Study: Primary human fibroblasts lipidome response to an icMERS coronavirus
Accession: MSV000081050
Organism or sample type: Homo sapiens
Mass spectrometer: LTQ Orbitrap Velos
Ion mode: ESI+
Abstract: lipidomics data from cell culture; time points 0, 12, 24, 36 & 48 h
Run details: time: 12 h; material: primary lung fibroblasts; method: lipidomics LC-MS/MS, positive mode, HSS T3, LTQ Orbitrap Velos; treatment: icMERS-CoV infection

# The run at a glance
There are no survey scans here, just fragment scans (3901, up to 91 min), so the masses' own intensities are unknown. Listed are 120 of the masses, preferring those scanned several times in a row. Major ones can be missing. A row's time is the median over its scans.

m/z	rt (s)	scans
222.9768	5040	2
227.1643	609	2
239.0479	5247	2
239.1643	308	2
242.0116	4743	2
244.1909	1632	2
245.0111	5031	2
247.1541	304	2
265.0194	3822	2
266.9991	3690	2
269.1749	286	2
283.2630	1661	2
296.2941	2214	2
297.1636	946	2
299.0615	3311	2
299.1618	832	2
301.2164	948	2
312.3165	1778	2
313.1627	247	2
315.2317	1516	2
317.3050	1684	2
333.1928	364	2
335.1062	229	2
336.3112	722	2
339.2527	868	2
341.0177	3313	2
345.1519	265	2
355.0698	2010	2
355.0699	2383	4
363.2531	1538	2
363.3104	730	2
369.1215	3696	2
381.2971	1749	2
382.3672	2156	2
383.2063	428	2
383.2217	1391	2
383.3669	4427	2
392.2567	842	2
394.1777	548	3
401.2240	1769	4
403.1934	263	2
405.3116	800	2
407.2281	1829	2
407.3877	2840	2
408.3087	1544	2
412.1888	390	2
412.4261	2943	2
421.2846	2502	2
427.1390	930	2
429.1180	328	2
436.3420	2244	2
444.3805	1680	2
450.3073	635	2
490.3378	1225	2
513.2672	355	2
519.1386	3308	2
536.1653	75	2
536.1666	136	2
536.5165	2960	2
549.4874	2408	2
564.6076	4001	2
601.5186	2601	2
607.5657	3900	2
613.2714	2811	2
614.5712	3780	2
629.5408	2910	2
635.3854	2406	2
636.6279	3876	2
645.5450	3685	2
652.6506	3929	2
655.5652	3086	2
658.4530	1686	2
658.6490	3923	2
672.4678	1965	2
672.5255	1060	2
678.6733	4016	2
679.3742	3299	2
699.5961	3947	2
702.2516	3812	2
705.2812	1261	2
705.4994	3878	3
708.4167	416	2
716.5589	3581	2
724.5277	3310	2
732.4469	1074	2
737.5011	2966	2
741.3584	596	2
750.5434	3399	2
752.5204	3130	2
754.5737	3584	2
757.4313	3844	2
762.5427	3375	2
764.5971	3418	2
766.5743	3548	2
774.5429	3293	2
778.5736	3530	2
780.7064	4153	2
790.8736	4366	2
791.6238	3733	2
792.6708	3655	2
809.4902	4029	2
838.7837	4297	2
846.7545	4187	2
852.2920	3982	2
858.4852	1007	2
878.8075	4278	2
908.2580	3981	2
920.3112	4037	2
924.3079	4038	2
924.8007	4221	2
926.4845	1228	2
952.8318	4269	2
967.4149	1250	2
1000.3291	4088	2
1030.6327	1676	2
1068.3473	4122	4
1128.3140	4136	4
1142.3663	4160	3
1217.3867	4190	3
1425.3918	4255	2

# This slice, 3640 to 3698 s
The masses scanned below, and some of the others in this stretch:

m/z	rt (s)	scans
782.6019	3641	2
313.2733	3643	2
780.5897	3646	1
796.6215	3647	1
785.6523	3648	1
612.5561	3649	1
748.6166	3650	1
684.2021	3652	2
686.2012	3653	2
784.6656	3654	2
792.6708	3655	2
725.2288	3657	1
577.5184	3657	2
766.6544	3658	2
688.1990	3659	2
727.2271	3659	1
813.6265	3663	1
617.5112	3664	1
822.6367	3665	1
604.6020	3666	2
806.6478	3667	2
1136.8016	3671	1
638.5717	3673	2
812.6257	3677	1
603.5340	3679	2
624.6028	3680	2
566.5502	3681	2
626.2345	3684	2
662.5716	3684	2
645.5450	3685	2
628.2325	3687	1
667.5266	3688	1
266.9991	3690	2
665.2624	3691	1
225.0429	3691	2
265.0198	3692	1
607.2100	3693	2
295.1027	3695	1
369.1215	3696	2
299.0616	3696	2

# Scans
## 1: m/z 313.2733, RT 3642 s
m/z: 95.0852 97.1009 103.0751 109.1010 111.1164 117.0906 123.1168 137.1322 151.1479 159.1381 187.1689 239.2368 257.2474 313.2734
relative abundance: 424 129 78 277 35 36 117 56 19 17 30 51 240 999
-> The ion is C19H37O3+.
Peak formulas, by exact mass: 313.2734 C19H37O3+ precursor | 257.2474 C16H33O2+ (loss of C3H4O) | 239.2368 C16H31O+ (loss of C3H6O2) | 187.1689 C11H23O2+ | 159.1381 C9H19O2+ | 151.1479 C11H19+ | 137.1322 C10H17+ | 123.1168 C9H15+ | 117.0906 C6H13O2+ | 111.1164 C8H15+ | 109.1010 C8H13+ | 103.0751 C5H11O2+ | 97.1009 C7H13+ | 95.0852 C7H11+

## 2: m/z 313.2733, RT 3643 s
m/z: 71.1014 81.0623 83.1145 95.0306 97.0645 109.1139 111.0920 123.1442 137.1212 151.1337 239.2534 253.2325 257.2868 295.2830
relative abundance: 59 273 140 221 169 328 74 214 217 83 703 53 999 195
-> The ion is C19H37O3+. A better scan would help confirm this. Much of the strong signal is not assigned to this ion.

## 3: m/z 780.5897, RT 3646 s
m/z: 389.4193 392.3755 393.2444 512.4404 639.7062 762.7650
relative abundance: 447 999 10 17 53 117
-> The ion is C45H83NO7P+. A better scan would help confirm this. Much of the strong signal is not assigned to this ion.

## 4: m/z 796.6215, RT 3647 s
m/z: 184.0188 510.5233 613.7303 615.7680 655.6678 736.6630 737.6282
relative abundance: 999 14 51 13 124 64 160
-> Best ion formula, uncertain: C46H87NO7P+. Much of the strong signal is not assigned to this ion.

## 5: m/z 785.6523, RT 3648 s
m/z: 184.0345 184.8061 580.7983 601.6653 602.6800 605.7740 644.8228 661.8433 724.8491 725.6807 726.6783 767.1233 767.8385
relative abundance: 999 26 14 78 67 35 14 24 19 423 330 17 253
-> The ion is C45H90N2O6P+. A better scan would help confirm this. Much of the strong signal is not assigned to this ion.

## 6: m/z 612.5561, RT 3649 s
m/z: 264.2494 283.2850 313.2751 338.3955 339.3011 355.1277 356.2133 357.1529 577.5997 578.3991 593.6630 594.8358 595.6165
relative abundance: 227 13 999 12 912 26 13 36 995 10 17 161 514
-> The ion is C37H74NO5+. A better scan would help confirm this.

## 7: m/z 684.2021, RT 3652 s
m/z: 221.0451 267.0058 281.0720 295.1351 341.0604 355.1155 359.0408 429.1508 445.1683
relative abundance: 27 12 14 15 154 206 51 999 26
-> Likely siloxane background ion. A better scan would help confirm this.

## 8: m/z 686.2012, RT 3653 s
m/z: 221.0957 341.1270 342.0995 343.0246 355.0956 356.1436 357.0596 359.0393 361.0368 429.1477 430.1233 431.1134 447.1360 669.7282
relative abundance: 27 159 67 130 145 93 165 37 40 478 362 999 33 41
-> Likely siloxane background ion. A better scan would help confirm this.

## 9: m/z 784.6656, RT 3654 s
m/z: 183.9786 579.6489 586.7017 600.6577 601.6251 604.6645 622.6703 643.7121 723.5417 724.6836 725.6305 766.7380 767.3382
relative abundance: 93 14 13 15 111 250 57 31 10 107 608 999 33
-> The ion is C46H90NO8+. A better scan would help confirm this.

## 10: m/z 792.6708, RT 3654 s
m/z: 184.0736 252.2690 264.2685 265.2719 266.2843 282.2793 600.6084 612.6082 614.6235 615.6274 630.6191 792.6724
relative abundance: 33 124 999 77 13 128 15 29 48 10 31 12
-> Probably HexCer 42:2;O2, C48H91NO8, as [M+H-H2O]+.
Peak formulas, by exact mass: 792.6724 C48H90NO7+ precursor | 614.6235 C42H80NO+ | 282.2793 C18H36NO+ | 264.2685 C18H34N+ | 252.2690 C17H34N+

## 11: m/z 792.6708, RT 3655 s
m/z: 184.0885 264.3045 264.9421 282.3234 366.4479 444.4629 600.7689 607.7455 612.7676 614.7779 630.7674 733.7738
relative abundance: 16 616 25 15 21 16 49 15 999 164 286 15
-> The ion is C48H90NO7+. A better scan would help confirm this. Much of the strong signal is not assigned to this ion.

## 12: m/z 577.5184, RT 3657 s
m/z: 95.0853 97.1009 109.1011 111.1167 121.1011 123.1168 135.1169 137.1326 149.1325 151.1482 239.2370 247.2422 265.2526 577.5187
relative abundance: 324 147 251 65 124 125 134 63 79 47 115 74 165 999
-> The ion is C37H69O4+.
Peak formulas, by exact mass: 577.5187 C37H69O4+ precursor | 265.2526 C18H33O+ | 247.2422 C18H31+ | 239.2370 C16H31O+ | 151.1482 C11H19+ | 149.1325 C11H17+ | 137.1326 C10H17+ | 135.1169 C10H15+ | 123.1168 C9H15+ | 121.1011 C9H13+ | 111.1167 C8H15+ | 109.1011 C8H13+ | 97.1009 C7H13+ | 95.0853 C7H11+

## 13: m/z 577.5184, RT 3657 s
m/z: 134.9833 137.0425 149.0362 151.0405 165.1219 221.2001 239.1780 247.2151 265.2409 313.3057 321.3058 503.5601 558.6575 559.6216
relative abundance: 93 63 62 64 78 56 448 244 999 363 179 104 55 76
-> The ion is C37H69O4+. A better scan would help confirm this. Much of the strong signal is not assigned to this ion.

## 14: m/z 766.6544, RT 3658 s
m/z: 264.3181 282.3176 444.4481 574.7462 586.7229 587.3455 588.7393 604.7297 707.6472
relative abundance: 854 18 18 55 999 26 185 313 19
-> The ion is C46H88NO7+. A better scan would help confirm this. Much of the strong signal is not assigned to this ion.

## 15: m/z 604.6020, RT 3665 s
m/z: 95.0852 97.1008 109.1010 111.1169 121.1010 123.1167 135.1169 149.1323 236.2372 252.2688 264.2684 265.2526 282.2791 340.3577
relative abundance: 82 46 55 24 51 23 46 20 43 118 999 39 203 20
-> The fragments point to ceramide: Cer 18:1;O2/22:0, C40H79NO3, [M+H-H2O]+.
Peak formulas, by exact mass: 282.2791 C18H36NO+ | 264.2684 C18H34N+ | 252.2688 C17H34N+ | 236.2372 C16H30N+ | 135.1169 C10H15+ | 121.1010 C9H13+ | 109.1010 C8H13+ | 97.1008 C7H13+ | 95.0852 C7H11+

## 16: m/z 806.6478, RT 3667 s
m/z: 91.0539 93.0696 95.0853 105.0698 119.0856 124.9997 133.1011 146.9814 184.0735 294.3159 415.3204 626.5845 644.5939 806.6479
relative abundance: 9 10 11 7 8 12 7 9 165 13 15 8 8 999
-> Low-mass fragments fit 95.0853 C7H11+, 93.0696 C7H9+, 91.0539 C7H7+.

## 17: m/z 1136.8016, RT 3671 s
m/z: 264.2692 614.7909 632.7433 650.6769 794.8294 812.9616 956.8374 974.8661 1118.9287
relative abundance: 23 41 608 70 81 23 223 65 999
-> Best ion formula, uncertain: C60H114NO18+. This ion alone may not settle the call. Much of the strong signal is not assigned to this ion.

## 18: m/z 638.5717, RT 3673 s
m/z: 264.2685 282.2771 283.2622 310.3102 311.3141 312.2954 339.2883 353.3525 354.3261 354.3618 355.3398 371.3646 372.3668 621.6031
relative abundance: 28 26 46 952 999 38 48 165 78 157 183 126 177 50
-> Best ion formula, uncertain: C39H76NO5+.

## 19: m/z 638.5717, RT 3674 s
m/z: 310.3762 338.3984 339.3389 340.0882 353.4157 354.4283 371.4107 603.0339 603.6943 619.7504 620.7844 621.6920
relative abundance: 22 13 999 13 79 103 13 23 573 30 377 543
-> Best ion formula, uncertain: C39H76NO5+. A better scan would help confirm this. Much of the strong signal is not assigned to this ion.

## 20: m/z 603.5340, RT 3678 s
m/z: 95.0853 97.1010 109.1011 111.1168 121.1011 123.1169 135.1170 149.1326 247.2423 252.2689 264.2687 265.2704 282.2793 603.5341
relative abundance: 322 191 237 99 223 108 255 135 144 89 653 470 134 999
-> Low-mass fragments fit 149.1326 C11H17+, 135.1170 C10H15+, 123.1169 C9H15+, 121.1011 C9H13+, 111.1168 C8H15+, 109.1011 C8H13+, 97.1010 C7H13+, 95.0853 C7H11+.

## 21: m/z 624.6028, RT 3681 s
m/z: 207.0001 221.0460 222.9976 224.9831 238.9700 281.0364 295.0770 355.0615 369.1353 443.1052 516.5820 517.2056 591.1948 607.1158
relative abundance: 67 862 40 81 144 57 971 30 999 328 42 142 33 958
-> Likely siloxane background ion. A better scan would help confirm this.

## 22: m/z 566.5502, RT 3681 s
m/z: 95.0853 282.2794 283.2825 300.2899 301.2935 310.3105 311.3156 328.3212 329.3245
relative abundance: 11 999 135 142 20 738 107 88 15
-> C36H72NO3+; most likely C36H71NO3 as [M+H]+. No structure assigned. Likely class: Fatty Acyls.
Chance of each structure for C36H71NO3 [M+H]+: 0.08 CCCCCCCCCCCCCCCCCC(=O)NCCOC(=O)CCCCCCCCCCCCCCC (in silico) | 0.06 CCCCCCCCCCCCCCCCCC(=O)OCCNC(=O)CCCCCCCCCCCCCCC (in silico) | 0.05 N-hexadecanoyl-N-(2-hydroxyethyl)octadecanamide, CCCCCCCCCCCCCCCCCC(=O)N(CCO)C(=O)CCCCCCCCCCCCCCC | 0.81 other
Peak formulas, by exact mass: 328.3212 C20H42NO2+ | 310.3105 C20H40NO+ | 300.2899 C18H38NO2+ | 282.2794 C18H36NO+

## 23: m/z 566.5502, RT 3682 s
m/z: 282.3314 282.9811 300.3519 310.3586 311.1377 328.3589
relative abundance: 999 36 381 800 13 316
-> The ion is C36H72NO3+. A better scan would help confirm this. Much of the strong signal is not assigned to this ion.

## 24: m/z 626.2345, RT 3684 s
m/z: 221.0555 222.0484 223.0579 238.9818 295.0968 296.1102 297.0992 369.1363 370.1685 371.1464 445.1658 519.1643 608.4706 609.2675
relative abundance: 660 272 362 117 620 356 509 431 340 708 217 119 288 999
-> Likely siloxane background ion. A better scan would help confirm this.

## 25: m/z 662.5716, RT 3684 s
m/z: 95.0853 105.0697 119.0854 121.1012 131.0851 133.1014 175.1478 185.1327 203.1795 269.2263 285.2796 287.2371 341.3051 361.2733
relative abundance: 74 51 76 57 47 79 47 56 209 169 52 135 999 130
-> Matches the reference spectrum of DG 18:0_20:4: C41H72O5, ion [M+NH4]+. Double-bond positions are not determined.
Peak formulas, by exact mass: 361.2733 C23H37O3+ | 341.3051 C21H41O3+ | 287.2371 C20H31O+ | 285.2796 C18H37O2+ | 269.2263 C20H29+ | 203.1795 C15H23+ | 185.1327 C14H17+ | 175.1478 C13H19+ | 133.1014 C10H13+ | 131.0851 C10H11+ | 121.1012 C9H13+ | 119.0854 C9H11+ | 105.0697 C8H9+ | 95.0853 C7H11+

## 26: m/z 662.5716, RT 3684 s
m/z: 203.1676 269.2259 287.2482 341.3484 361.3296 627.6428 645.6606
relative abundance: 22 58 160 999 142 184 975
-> The ion is C41H76NO5+. A better scan would help confirm this. Much of the strong signal is not assigned to this ion.

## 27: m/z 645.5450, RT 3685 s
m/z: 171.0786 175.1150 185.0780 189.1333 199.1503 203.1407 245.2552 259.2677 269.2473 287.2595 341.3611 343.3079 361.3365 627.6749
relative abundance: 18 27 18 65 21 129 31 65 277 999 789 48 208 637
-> Elutes with scan 25, and the two masses fit one molecule, C41H72O5, as [M+NH4]+ there and [M+H]+ here. That would make the ion C41H73O5+.

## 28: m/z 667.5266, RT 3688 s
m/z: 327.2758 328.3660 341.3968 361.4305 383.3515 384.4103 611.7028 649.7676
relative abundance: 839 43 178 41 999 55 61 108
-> Comes out with scan 25, and together they fit one molecule, C41H72O5, as [M+NH4]+ there and [M+Na]+ here. So this ion is probably C41H72NaO5+.

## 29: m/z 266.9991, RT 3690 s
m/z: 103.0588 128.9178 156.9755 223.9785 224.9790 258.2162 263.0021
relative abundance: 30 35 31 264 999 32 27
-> Likely inorganic or metal-containing ion.

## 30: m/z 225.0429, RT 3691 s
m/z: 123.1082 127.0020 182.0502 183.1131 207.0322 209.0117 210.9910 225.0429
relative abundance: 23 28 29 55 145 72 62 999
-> Likely siloxane background ion.

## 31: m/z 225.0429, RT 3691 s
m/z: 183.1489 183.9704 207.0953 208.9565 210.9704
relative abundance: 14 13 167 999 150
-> Likely inorganic or metal-containing ion.

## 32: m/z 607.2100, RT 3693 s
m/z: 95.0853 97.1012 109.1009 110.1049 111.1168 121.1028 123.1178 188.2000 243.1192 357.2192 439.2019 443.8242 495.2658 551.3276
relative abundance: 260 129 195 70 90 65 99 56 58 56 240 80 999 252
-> Low-mass fragments fit 111.1168 C8H15+, 109.1009 C8H13+, 97.1012 C7H13+, 95.0853 C7H11+.

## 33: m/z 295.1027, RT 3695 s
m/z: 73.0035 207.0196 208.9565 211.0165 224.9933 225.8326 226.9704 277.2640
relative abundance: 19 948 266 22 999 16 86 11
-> Likely siloxane background ion. A better scan would help confirm this.

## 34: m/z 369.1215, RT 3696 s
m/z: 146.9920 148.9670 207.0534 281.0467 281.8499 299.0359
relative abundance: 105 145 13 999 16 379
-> Likely siloxane background ion. A better scan would help confirm this.

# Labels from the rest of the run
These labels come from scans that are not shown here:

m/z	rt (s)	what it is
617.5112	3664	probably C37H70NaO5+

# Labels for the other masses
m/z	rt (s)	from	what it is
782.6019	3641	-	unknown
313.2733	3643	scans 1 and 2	C19H37O3+
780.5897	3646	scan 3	probably C45H83NO7P+ (the spectrum may be mixed)
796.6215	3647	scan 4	tentatively C46H87NO7P+ (the spectrum may be mixed)
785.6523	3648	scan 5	probably C45H90N2O6P+ (the spectrum may be mixed)
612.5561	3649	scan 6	probably C37H74NO5+
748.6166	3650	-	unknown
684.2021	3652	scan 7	probably a siloxane background ion
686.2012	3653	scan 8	probably a siloxane background ion
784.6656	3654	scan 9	probably C46H90NO8+
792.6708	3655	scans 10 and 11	likely HexCer 42:2;O2, C48H91NO8 [M+H-H2O]+
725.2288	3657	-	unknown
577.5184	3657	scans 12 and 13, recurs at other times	C37H69O4+ (perhaps background, or a peak's tail)
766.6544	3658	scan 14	probably C46H88NO7+ (the spectrum may be mixed)
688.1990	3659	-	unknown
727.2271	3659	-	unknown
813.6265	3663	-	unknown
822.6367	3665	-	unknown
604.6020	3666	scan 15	Cer 18:1;O2/22:0, C40H79NO3 [M+H-H2O]+
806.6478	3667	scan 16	unknown
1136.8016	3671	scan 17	tentatively C60H114NO18+ (the spectrum may be mixed)
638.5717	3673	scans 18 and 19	tentatively C39H76NO5+
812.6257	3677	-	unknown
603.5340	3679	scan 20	unknown
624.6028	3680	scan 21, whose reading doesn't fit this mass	unknown
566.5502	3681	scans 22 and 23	probably C36H71NO3 [M+H]+
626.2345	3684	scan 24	probably a siloxane background ion
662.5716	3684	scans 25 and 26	putatively DG 18:0_20:4, C41H72O5 [M+NH4]+
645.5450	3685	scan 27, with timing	probably [M+H]+ of the molecule that gives 662.5716 (putatively DG 18:0_20:4)
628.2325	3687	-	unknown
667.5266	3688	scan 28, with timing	probably [M+Na]+ of the molecule that gives 662.5716 (putatively DG 18:0_20:4)
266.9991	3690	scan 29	probably an inorganic or metal-containing ion
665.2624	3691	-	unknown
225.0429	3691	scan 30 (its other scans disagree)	probably a siloxane background ion
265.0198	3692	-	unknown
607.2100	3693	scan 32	unknown
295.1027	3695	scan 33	probably a siloxane background ion
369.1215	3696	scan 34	probably a siloxane background ion
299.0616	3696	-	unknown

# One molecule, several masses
- At 3684 s, 3 masses probably come from one molecule, putatively DG 18:0_20:4 (C41H72O5): 662.5716 [M+NH4]+, 645.5450 [M+H]+ and 667.5266 [M+Na]+.